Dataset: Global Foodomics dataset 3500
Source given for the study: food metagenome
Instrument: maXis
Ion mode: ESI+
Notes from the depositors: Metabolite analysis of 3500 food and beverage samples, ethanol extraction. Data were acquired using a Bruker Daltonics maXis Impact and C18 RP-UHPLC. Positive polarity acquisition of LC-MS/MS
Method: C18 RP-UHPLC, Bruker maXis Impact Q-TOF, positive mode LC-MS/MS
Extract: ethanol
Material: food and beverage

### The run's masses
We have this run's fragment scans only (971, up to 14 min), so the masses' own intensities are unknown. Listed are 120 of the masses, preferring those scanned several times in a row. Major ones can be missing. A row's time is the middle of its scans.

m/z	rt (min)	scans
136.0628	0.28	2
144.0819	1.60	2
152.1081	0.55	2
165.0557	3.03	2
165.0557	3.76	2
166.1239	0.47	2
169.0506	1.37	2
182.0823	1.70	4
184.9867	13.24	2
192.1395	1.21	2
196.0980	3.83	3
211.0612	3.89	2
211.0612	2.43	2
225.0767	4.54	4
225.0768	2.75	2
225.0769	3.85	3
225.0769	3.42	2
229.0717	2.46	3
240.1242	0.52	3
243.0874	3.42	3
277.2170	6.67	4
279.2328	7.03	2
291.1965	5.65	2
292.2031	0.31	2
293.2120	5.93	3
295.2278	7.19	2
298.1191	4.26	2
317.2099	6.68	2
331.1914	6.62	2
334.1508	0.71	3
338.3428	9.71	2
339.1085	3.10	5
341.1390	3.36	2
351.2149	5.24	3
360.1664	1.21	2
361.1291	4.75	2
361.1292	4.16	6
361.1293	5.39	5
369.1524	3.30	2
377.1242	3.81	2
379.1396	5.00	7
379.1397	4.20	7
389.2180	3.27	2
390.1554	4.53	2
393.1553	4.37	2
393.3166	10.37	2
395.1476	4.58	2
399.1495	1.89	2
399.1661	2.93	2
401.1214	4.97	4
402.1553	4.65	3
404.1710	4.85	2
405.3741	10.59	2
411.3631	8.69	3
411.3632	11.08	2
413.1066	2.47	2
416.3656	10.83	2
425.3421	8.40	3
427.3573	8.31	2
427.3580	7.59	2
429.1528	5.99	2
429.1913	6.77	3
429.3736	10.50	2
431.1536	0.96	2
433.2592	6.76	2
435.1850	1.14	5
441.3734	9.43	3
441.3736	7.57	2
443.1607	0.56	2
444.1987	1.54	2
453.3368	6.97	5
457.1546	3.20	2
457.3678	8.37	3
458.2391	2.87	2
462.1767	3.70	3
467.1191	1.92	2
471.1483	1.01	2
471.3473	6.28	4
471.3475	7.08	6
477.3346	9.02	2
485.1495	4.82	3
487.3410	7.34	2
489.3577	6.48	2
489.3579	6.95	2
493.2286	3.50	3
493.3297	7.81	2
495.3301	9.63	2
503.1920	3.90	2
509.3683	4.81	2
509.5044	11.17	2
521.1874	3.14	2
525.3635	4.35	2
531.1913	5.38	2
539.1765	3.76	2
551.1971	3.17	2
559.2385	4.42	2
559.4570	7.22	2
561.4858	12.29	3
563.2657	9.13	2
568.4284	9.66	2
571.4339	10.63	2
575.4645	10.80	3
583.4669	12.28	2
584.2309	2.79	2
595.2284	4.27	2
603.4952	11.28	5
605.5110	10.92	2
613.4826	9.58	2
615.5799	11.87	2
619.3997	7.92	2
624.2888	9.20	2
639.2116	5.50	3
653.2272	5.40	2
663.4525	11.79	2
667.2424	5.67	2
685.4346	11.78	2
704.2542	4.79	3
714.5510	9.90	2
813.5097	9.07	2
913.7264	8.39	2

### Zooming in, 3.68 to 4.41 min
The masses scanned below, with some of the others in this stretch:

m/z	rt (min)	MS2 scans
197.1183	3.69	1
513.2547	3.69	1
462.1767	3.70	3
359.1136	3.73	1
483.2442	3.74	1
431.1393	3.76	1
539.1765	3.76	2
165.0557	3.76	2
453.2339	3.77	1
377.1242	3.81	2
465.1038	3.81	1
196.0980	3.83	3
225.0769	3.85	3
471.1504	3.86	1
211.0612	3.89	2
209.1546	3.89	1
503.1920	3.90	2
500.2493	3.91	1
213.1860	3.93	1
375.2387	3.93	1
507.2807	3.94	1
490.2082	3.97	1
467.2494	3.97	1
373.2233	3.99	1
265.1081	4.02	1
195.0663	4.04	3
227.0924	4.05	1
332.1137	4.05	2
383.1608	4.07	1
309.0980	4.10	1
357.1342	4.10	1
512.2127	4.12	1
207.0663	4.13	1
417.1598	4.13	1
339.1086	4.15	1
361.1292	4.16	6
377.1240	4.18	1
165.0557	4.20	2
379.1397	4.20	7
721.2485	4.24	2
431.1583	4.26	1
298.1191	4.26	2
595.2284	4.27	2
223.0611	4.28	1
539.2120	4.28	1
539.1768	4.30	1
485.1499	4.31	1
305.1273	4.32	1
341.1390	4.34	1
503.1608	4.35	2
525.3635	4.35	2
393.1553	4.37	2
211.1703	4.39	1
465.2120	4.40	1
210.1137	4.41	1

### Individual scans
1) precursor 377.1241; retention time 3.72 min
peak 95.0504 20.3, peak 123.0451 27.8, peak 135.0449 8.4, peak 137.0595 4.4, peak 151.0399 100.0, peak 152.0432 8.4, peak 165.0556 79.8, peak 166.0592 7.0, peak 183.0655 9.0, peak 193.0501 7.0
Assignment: Ion formula probably C19H21O8+.
Annotated peaks: 95.0504 = C6H7O+; 123.0451 = C7H7O2+; 135.0449 = C8H7O2+; 151.0399 = C8H7O3+; 165.0556 = C9H9O3+; 183.0655 = C9H11O4+ (loss of C10H10O4); 193.0501 = C10H9O4+ (loss of C9H12O4)

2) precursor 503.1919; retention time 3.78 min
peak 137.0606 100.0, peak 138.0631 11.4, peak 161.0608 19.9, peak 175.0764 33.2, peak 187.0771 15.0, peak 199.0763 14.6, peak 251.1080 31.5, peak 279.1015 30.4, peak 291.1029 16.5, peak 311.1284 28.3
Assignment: Ion formula C26H31O10+; adduct and structure open. Likely class: 2-arylbenzofuran flavonoids.
Annotated peaks: 137.0606 = C8H9O2+; 161.0608 = C10H9O2+; 175.0764 = C11H11O2+; 187.0771 = C12H11O2+; 199.0763 = C13H11O2+; 251.1080 = C17H15O2+; 291.1029 = C19H15O3+; 311.1284 = C19H19O4+ (loss of C7H12O6)

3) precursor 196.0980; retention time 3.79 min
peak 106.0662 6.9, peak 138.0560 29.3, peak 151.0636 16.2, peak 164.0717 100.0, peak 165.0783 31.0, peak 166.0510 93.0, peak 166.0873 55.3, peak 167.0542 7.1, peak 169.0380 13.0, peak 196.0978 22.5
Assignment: Likely formula C10H13NO3 ([M+H]+, ion C10H14NO3+).
Structure candidates for C10H13NO3 [M+H]+, most likely first: methyl 5-(1-methoxyethyl)pyridine-3-carboxylate, COC(=O)c1cncc(C(C)OC)c1 0.48; other 0.52
Annotated peaks: 106.0662 = C7H8N+ (loss of C3H6O3); 138.0560 = C7H8NO2+ (loss of C3H6O); 151.0636 = C8H9NO2+•; 164.0717 = C9H10NO2+ (loss of CH4O); 166.0510 = C8H8NO3+ (loss of C2H6); 166.0873 = C9H12NO2+ (loss of CH2O); 196.0978 = C10H14NO3+ (precursor)

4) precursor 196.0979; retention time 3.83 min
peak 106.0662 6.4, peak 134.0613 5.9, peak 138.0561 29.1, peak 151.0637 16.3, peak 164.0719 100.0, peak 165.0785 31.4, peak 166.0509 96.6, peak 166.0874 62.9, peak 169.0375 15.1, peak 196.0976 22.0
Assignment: Likely formula C10H13NO3 ([M+H]+, ion C10H14NO3+).
Structure candidates for C10H13NO3 [M+H]+, most likely first: methyl 5-(1-methoxyethyl)pyridine-3-carboxylate, COC(=O)c1cncc(C(C)OC)c1 0.48; other 0.52
Annotated peaks: 106.0662 = C7H8N+ (loss of C3H6O3); 134.0613 = C8H8NO+ (loss of C2H6O2); 138.0561 = C7H8NO2+ (loss of C3H6O); 151.0637 = C8H9NO2+•; 164.0719 = C9H10NO2+ (loss of CH4O); 166.0509 = C8H8NO3+ (loss of C2H6); 166.0874 = C9H12NO2+ (loss of CH2O); 196.0976 = C10H14NO3+ (precursor)

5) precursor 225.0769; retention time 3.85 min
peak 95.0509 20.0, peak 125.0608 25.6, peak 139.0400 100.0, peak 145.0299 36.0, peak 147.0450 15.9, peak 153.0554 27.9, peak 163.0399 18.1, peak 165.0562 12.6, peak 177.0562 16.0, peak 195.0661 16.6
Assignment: Ion formula C11H13O5+; adduct and structure open. This scan alone may not settle the call.
Structure candidates for C11H14O6 [M+H-H2O]+, most likely first: Elenolic acid, COC(=O)C1=COC(C)C(C=O)C1CC(=O)O 0.12; other 0.88
Annotated peaks: 125.0608 = C7H9O2+ (loss of C4H4O3); 139.0400 = C7H7O3+ (loss of C4H6O2); 145.0299 = C9H5O2+; 147.0450 = C9H7O2+ (loss of C2H6O3); 153.0554 = C8H9O3+ (loss of C3H4O2); 163.0399 = C9H7O3+ (loss of C2H6O2); 165.0562 = C9H9O3+ (loss of C2H4O2); 177.0562 = C10H9O3+ (loss of CH4O2); 195.0661 = C10H11O4+ (loss of CH2O)

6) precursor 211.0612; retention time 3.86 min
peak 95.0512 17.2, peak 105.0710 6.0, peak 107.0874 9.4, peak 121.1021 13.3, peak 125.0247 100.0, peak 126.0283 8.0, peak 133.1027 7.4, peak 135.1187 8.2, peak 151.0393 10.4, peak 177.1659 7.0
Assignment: Ion formula probably C10H11O5+. This spectrum alone may not be enough to confirm it.
Annotated peaks: 105.0710 = C8H9+ (loss of C2H2O5); 125.0247 = C6H5O3+ (loss of C4H6O2); 151.0393 = C8H7O3+ (loss of C2H4O2)

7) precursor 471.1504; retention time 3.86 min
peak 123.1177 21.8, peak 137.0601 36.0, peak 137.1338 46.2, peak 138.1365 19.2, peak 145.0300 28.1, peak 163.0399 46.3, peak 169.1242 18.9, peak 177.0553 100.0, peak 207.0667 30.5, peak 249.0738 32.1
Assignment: Ion formula C21H27O12+; adduct and structure open.
Annotated peaks: 123.1177 = C9H15+; 137.0601 = C8H9O2+; 137.1338 = C10H17+; 145.0300 = C9H5O2+; 163.0399 = C9H7O3+; 169.1242 = C10H17O2+; 177.0553 = C10H9O3+; 207.0667 = C11H11O4+

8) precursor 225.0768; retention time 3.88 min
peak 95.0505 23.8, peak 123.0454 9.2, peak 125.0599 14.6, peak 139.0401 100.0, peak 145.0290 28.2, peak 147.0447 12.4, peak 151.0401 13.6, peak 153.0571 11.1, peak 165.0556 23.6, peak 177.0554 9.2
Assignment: Ion formula C11H13O5+; adduct and structure open.
Structure candidates for C11H14O6 [M+H-H2O]+, most likely first: Elenolic acid, COC(=O)C1=COC(C)C(C=O)C1CC(=O)O 0.25; COC(=O)C1=COC(O)C2C(C)OC(=O)CC12 0.03; other 0.72
Annotated peaks: 95.0505 = C6H7O+ (loss of C5H6O4); 123.0454 = C7H7O2+ (loss of C4H6O3); 125.0599 = C7H9O2+ (loss of C4H4O3); 139.0401 = C7H7O3+ (loss of C4H6O2); 145.0290 = C9H5O2+; 147.0447 = C9H7O2+ (loss of C2H6O3); 151.0401 = C8H7O3+ (loss of C3H6O2); 165.0556 = C9H9O3+ (loss of C2H4O2); 177.0554 = C10H9O3+ (loss of CH4O2)

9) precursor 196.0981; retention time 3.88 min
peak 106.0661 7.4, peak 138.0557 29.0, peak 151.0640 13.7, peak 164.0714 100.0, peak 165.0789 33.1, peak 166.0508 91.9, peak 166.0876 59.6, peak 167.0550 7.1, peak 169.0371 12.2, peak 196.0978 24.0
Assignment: Likely formula C10H13NO3 ([M+H]+, ion C10H14NO3+).
Structure candidates for C10H13NO3 [M+H]+, most likely first: methyl 5-(1-methoxyethyl)pyridine-3-carboxylate, COC(=O)c1cncc(C(C)OC)c1 0.48; other 0.52
Annotated peaks: 106.0661 = C7H8N+ (loss of C3H6O3); 138.0557 = C7H8NO2+ (loss of C3H6O); 151.0640 = C8H9NO2+•; 164.0714 = C9H10NO2+ (loss of CH4O); 165.0789 = C9H11NO2+•; 166.0508 = C8H8NO3+ (loss of C2H6); 166.0876 = C9H12NO2+ (loss of CH2O); 196.0978 = C10H14NO3+ (precursor)

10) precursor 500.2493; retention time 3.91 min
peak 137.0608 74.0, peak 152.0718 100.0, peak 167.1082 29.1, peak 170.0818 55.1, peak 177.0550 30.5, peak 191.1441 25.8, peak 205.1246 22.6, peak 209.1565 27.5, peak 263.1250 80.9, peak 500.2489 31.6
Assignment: Low-mass fragments fit 152.0718 C8H10NO2+.

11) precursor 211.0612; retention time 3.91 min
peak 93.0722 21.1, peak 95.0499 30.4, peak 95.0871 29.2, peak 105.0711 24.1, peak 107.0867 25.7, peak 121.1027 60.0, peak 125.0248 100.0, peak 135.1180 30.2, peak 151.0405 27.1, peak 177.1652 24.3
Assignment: Ion formula probably C10H11O5+. This spectrum alone may not be enough to confirm it.
Annotated peaks: 95.0499 = C6H7O+ (loss of C4H4O4); 95.0871 = C7H11+ (loss of C3O5); 105.0711 = C8H9+ (loss of C2H2O5); 125.0248 = C6H5O3+ (loss of C4H6O2); 151.0405 = C8H7O3+ (loss of C2H4O2)

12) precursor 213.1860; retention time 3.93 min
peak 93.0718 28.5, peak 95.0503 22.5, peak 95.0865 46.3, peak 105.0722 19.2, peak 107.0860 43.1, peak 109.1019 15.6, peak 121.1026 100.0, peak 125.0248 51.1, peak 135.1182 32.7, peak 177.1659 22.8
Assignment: Losses from the precursor: 2 H2O to 177.1659. Low-mass fragments fit 109.1019 C8H13+, 95.0865 C7H11+.

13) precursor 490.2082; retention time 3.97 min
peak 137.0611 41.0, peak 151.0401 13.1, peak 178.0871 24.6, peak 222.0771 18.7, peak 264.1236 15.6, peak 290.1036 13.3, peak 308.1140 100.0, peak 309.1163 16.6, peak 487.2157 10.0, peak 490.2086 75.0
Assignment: Likely formula C25H31NO9 ([M+H]+, ion C25H32NO9+). This scan alone may not settle the call.
Annotated peaks: 137.0611 = C8H9O2+; 151.0401 = C8H7O3+; 178.0871 = C10H12NO2+; 222.0771 = C11H12NO4+; 264.1236 = C14H18NO4+; 290.1036 = C15H16NO5+; 308.1140 = C15H18NO6+ (loss of C10H14O3); 490.2086 = C25H32NO9+ (precursor)

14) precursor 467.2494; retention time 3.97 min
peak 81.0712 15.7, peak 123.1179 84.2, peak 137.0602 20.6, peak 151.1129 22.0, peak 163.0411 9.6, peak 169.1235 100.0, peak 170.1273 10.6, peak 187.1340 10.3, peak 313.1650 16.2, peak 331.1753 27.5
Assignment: Likely formula C21H38O11 ([M+H]+, ion C21H39O11+).
Annotated peaks: 81.0712 = C6H9+; 123.1179 = C9H15+; 137.0602 = C8H9O2+; 151.1129 = C10H15O+; 169.1235 = C10H17O2+; 187.1340 = C10H19O3+

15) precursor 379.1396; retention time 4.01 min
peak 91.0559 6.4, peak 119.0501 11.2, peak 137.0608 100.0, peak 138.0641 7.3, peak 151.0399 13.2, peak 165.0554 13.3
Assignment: Likely formula C19H22O8 ([M+H]+, ion C19H23O8+). Likely class: Phenols.
Annotated peaks: 119.0501 = C8H7O+; 137.0608 = C8H9O2+; 151.0399 = C8H7O3+; 165.0554 = C9H9O3+

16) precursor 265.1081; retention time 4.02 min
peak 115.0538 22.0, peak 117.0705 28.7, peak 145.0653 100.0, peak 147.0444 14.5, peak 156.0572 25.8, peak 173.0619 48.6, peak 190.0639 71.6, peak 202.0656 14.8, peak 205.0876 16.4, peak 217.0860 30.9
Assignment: Ion formula C14H17O5+; adduct and structure open.
Structure candidates, most likely first: COC(=O)C=CC=Cc1cc(OC)c(O)c(OC)c1 as [M+H]+ 0.06; COc1cc(C2OCC3C(O)OCC23)cc(OC)c1O as [M+H-H2O]+ 0.05; other 0.89
Annotated peaks: 117.0705 = C9H9+ (loss of C5H8O5); 145.0653 = C10H9O+ (loss of C4H8O4); 147.0444 = C9H7O2+ (loss of C5H10O3); 156.0572 = C11H8O+•; 190.0639 = C11H10O3+•; 205.0876 = C12H13O3+ (loss of C2H4O2)

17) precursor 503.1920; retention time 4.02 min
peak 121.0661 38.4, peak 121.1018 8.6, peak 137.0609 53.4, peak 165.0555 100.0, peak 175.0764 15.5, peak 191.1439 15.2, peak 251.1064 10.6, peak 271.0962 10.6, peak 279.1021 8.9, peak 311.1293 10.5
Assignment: Likely formula C26H30O10 ([M+H]+, ion C26H31O10+).
Structure candidates for C26H30O10 [M+H]+, most likely first: COc1cc(C(OC(C)=O)C(COC(C)=O)Oc2ccc(C(C)OC(C)=O)cc2)ccc1OC(C)=O 0.10; other 0.90
Annotated peaks: 121.0661 = C8H9O+; 121.1018 = C9H13+; 137.0609 = C8H9O2+; 165.0555 = C9H9O3+; 175.0764 = C11H11O2+; 191.1439 = C13H19O+; 279.1021 = C18H15O3+; 311.1293 = C19H19O4+ (loss of C7H12O6)

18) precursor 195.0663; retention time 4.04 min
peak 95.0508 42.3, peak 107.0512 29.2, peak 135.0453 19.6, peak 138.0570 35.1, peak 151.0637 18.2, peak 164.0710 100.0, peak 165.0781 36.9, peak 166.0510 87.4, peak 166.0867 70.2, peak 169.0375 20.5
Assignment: Ion formula C10H11O4+; adduct and structure open. Possibly formed in the source. Some main peaks are unassigned, so the spectrum may be mixed.

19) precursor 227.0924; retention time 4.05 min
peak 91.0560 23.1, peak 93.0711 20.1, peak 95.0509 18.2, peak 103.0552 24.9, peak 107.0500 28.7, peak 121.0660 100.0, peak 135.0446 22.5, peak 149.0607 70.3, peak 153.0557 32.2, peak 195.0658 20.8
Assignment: Ion formula C11H15O5+; adduct and structure open.
Annotated peaks: 93.0711 = C7H9+ (loss of C4H6O5); 103.0552 = C8H7+ (loss of C3H8O5); 107.0500 = C7H7O+ (loss of C4H8O4); 121.0660 = C8H9O+ (loss of C3H6O4); 135.0446 = C8H7O2+ (loss of C3H8O3); 149.0607 = C9H9O2+ (loss of C2H6O3); 153.0557 = C8H9O3+ (loss of C3H6O2); 195.0658 = C10H11O4+ (loss of CH4O)

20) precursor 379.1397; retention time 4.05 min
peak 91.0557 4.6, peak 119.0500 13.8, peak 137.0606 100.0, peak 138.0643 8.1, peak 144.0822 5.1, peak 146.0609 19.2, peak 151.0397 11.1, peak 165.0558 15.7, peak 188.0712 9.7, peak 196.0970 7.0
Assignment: Likely formula C19H22O8 ([M+H]+, ion C19H23O8+).
Annotated peaks: 91.0557 = C7H7+; 119.0500 = C8H7O+; 137.0606 = C8H9O2+; 151.0397 = C8H7O3+; 165.0558 = C9H9O3+

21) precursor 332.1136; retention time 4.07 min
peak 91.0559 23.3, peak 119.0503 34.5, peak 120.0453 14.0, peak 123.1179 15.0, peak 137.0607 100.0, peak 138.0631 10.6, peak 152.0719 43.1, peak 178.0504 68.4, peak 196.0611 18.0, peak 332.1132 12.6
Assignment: Likely formula C17H17NO6 ([M+H]+, ion C17H18NO6+). Likely class: Benzene and substituted derivatives.
Annotated peaks: 119.0503 = C8H7O+; 120.0453 = C7H6NO+; 137.0607 = C8H9O2+ (loss of C9H9NO4); 152.0719 = C8H10NO2+ (loss of C9H8O4); 178.0504 = C9H8NO3+ (loss of C8H10O3); 196.0611 = C9H10NO4+ (loss of C8H8O2); 332.1132 = C17H18NO6+ (precursor)

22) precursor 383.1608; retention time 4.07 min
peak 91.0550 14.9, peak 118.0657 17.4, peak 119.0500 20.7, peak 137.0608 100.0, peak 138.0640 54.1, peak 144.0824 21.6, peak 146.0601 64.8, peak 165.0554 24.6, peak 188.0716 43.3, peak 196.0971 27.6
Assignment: Likely formula C21H22N2O5 ([M+H]+, ion C21H23N2O5+).
Annotated peaks: 91.0550 = C7H7+; 118.0657 = C8H8N+; 119.0500 = C8H7O+; 137.0608 = C8H9O2+; 144.0824 = C10H10N+; 146.0601 = C9H8NO+; 165.0554 = C9H9O3+; 188.0716 = C11H10NO2+ (loss of C10H13NO3); 196.0971 = C10H14NO3+ (loss of C11H9NO2)

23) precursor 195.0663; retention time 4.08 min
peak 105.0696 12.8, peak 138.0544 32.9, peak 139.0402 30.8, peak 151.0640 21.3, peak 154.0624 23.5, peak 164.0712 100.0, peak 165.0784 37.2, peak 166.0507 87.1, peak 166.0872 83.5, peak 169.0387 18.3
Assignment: Ion formula probably C10H11O4+. Possibly formed in the source. Some main peaks are unassigned, so the spectrum may be mixed.

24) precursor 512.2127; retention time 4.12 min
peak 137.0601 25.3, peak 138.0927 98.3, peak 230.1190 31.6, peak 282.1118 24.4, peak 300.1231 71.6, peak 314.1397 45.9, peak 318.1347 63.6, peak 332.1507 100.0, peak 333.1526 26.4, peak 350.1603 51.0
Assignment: Likely formula C24H33NO11 ([M+H]+, ion C24H34NO11+).
Annotated peaks: 137.0601 = C8H9O2+; 138.0927 = C8H12NO+; 230.1190 = C14H16NO2+; 282.1118 = C14H18O6+•; 300.1231 = C14H20O7+•; 314.1397 = C18H20NO4+ (loss of C6H14O7); 318.1347 = C17H20NO5+ (loss of C7H14O6); 332.1507 = C18H22NO5+ (loss of C6H12O6); 350.1603 = C18H24NO6+ (loss of C6H10O5)

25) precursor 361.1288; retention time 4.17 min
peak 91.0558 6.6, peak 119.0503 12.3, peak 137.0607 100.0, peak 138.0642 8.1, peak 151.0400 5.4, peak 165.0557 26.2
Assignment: Ion formula C19H21O7+; adduct and structure open.
Annotated peaks: 119.0503 = C8H7O+; 137.0607 = C8H9O2+; 151.0400 = C8H7O3+; 165.0557 = C9H9O3+ (loss of C10H12O4)

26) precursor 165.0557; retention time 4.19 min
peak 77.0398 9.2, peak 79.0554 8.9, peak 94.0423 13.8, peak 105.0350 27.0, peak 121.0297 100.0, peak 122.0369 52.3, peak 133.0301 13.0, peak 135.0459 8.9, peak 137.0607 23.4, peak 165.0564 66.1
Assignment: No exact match. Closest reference: 4-Allylpyrocatechol, C=CCc1ccc(O)c(O)c1 ([M+H]+ 151.0754), shifted by +13.9793 (+O -H2). Likely C9H8O3, observed as [M+H]+. The formula is firmer than the structure.
Annotated peaks: 79.0554 = C6H7+ (loss of C3H2O3); 94.0423 = C6H6O+•; 105.0350 = C7H5O+ (loss of C2H4O2); 121.0297 = C7H5O2+ (loss of C2H4O); 122.0369 = C7H6O2+•; 135.0459 = C8H7O2+ (loss of CH2O); 165.0564 = C9H9O3+ (precursor)

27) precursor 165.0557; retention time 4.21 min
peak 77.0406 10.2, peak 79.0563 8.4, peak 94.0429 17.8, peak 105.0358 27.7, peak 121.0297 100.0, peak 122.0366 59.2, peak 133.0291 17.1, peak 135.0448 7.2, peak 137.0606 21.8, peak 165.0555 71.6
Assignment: Ion formula probably C9H9O3+. Possibly formed in the source.
Annotated peaks: 121.0297 = C7H5O2+ (loss of C2H4O); 122.0366 = C7H6O2+•; 133.0291 = C8H5O2+ (loss of CH4O); 135.0448 = C8H7O2+ (loss of CH2O); 137.0606 = C8H9O2+ (loss of CO); 165.0555 = C9H9O3+ (precursor)

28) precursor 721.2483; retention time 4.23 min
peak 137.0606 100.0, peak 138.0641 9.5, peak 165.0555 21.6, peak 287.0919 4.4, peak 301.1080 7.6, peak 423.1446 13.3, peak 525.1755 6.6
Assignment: Tentative formulas, best first: C33H41N2O16+ 0.17.

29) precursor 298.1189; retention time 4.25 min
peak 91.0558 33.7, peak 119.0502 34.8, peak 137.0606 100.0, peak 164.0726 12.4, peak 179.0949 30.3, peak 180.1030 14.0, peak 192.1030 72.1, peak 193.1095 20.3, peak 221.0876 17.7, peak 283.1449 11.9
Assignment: Tentative formulas, best first: C16H16N3O3+ 0.44.

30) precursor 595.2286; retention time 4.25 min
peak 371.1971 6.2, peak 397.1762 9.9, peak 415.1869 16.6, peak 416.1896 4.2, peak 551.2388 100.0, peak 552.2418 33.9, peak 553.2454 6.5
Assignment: Ion formula probably C27H38NaO13+. The selected precursor is its M+2 isotope peak.

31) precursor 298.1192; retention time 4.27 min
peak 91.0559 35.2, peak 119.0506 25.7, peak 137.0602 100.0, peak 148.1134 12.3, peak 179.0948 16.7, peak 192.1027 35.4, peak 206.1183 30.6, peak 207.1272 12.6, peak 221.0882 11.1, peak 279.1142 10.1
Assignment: Low-mass fragments fit 148.1134 C10H14N+.

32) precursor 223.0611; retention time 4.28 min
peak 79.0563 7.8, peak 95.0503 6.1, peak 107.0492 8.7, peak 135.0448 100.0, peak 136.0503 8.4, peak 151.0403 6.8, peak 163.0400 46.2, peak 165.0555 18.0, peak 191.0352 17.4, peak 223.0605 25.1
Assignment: Ion formula C11H11O5+; adduct and structure open.
Annotated peaks: 95.0503 = C6H7O+ (loss of C5H4O4); 107.0492 = C7H7O+ (loss of C4H4O4); 135.0448 = C8H7O2+ (loss of C3H4O3); 151.0403 = C8H7O3+ (loss of C3H4O2); 163.0400 = C9H7O3+ (loss of C2H4O2); 165.0555 = C9H9O3+ (loss of C2H2O2); 191.0352 = C10H7O4+ (loss of CH4O); 223.0605 = C11H11O5+ (precursor)

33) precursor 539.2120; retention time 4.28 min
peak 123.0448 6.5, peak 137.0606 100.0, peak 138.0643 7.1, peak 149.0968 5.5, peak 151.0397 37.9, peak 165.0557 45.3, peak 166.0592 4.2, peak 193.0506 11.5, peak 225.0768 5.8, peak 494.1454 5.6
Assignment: Ion formula probably C26H35O12+.
Annotated peaks: 123.0448 = C7H7O2+; 137.0606 = C8H9O2+; 149.0968 = C10H13O+; 151.0397 = C8H7O3+; 165.0557 = C9H9O3+; 193.0506 = C10H9O4+; 225.0768 = C11H13O5+

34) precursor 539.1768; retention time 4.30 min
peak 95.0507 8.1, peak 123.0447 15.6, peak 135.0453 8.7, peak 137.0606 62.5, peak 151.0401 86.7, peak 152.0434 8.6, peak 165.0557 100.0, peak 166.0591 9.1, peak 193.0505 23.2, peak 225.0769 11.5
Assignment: Ion formula C25H31O13+; adduct and structure open.
Structure candidates, most likely first: CC=C1C2OC=C(C(=O)OC)C1CC(=O)OCC(c1ccc(O)c(O)c1)OCC1OC(O2)C(O)C(O)C1O as [M+H]+ 0.12; CC=C1C(OC2OC(CO)C(O)C(O)C2O)OC=C(C(=O)OC)C1CC(=O)OCC(O)c1ccc(O)c(O)c1 as [M+H-H2O]+ 0.08; CC=C1C(OC2OC(CO)C(O)C(O)C2O)OC=C(C(=O)OC)C1CC(=O)OC=Cc1ccc(O)c(O)c1 as [M+H]+ (in silico) 0.06; other 0.74
Annotated peaks: 95.0507 = C6H7O+; 123.0447 = C7H7O2+; 135.0453 = C8H7O2+; 137.0606 = C8H9O2+; 151.0401 = C8H7O3+; 165.0557 = C9H9O3+; 193.0505 = C10H9O4+; 225.0769 = C11H13O5+

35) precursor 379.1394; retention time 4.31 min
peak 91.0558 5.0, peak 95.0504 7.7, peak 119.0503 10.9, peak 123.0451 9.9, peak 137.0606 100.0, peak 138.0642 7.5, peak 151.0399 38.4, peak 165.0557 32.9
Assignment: Likely formula C19H22O8 ([M+H]+, ion C19H23O8+).
Annotated peaks: 91.0558 = C7H7+; 95.0504 = C6H7O+; 119.0503 = C8H7O+; 123.0451 = C7H7O2+; 137.0606 = C8H9O2+; 151.0399 = C8H7O3+; 165.0557 = C9H9O3+

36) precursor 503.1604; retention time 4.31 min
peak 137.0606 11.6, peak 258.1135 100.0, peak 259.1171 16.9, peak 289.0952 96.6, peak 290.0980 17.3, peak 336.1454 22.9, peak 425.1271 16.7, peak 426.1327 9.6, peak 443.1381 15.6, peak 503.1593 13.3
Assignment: Level 4: C24H20FN8O4+.
Annotated peaks: 137.0606 = C8H9O2+; 443.1381 = C22H16FN8O2+ (loss of C2H4O2); 503.1593 = C24H20FN8O4+ (precursor)

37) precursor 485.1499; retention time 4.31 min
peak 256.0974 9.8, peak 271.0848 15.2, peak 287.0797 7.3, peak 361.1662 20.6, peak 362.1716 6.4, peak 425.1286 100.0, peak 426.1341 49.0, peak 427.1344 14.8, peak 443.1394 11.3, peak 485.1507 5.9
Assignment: Losses from the precursor: C2H2O to 443.1394, C2H4O2 to 425.1286.

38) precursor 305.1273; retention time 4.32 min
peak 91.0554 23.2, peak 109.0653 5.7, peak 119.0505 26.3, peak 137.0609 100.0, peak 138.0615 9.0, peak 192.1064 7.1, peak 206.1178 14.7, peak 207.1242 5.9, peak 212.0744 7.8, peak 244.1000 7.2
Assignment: Tentative formulas, best first: C12H22N2O5P+ 0.18. Low-mass fragments fit 91.0554 C7H7+. Commonly read as 91.0554 (benzyl or tropylium), though other structures fit.

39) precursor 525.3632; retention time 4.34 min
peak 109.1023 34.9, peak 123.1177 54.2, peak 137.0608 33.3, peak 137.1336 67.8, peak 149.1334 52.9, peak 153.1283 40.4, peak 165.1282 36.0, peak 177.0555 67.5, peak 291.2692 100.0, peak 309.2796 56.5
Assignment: Low-mass fragments fit 149.1334 C11H17+, 137.1336 C10H17+, 123.1177 C9H15+, 109.1023 C8H13+.

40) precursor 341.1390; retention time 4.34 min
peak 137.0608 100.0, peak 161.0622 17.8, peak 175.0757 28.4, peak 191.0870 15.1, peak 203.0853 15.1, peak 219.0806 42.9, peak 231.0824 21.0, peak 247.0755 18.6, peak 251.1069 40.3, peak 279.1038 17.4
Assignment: Ion formula probably C20H21O5+. This scan alone may not settle the call.

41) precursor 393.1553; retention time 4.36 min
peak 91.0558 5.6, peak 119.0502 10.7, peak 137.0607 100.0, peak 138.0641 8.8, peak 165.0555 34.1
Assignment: Likely formula C20H24O8 ([M+H]+, ion C20H25O8+).
Annotated peaks: 91.0558 = C7H7+; 119.0502 = C8H7O+; 137.0607 = C8H9O2+; 165.0555 = C9H9O3+

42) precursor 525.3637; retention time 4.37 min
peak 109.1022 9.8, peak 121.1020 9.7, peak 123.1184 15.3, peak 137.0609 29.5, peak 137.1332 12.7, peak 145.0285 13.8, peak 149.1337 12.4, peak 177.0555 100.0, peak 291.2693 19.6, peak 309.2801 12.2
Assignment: Tentative formulas, best first: C30H53O5S+ 0.10. Low-mass fragments fit 149.1337 C11H17+, 137.1332 C10H17+, 123.1184 C9H15+, 121.1020 C9H13+, 109.1022 C8H13+.

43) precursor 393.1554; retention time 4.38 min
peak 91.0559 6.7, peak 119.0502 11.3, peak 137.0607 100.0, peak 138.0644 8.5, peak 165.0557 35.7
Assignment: Likely formula C20H24O8 ([M+H]+, ion C20H25O8+).
Annotated peaks: 119.0502 = C8H7O+; 137.0607 = C8H9O2+; 165.0557 = C9H9O3+

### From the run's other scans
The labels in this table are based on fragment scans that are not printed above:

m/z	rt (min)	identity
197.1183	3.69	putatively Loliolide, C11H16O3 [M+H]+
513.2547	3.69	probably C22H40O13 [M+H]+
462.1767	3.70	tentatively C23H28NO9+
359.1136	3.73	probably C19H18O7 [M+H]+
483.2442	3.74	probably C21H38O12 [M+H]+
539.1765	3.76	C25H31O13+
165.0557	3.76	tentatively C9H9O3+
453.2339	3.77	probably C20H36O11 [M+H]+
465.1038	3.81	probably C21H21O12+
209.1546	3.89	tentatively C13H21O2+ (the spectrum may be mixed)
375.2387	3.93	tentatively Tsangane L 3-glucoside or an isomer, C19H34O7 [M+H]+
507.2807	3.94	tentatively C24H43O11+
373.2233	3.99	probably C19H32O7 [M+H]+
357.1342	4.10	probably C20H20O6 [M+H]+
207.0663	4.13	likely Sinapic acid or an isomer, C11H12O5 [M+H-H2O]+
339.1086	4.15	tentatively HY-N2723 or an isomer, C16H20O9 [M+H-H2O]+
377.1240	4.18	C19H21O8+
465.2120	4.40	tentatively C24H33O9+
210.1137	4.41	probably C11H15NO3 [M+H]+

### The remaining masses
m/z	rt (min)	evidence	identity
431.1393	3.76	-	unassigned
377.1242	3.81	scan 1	tentatively C19H21O8+
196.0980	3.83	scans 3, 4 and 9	probably C10H13NO3 [M+H]+
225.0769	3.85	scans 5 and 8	probably C11H13O5+
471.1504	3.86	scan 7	C21H27O12+
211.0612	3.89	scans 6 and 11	tentatively C10H11O5+
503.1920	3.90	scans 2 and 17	probably C26H30O10 [M+H]+
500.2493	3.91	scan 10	unassigned
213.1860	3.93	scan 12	unassigned
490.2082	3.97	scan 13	probably C25H31NO9 [M+H]+
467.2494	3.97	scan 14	probably C21H38O11 [M+H]+
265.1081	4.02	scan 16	C14H17O5+
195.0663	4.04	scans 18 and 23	probably C10H11O4+ (the spectrum may be mixed)
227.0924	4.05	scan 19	C11H15O5+
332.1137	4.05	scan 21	probably C17H17NO6 [M+H]+
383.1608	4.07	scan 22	probably C21H22N2O5 [M+H]+
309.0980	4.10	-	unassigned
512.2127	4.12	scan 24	probably C24H33NO11 [M+H]+
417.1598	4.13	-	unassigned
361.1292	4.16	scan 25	C19H21O7+
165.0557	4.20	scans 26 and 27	probably C9H8O3 [M+H]+
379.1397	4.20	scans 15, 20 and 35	probably C19H22O8 [M+H]+
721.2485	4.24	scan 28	unassigned
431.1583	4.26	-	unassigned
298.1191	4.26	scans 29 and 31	unassigned
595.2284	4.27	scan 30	perhaps an isotope peak of C27H38NaO13+
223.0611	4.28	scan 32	C11H11O5+
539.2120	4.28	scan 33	tentatively C26H35O12+
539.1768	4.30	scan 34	C25H31O13+
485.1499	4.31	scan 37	unassigned
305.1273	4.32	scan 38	unassigned
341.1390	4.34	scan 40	tentatively C20H21O5+
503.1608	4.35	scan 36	C24H20FN8O4+
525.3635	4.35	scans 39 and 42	unassigned
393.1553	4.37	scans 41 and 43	probably C20H24O8 [M+H]+
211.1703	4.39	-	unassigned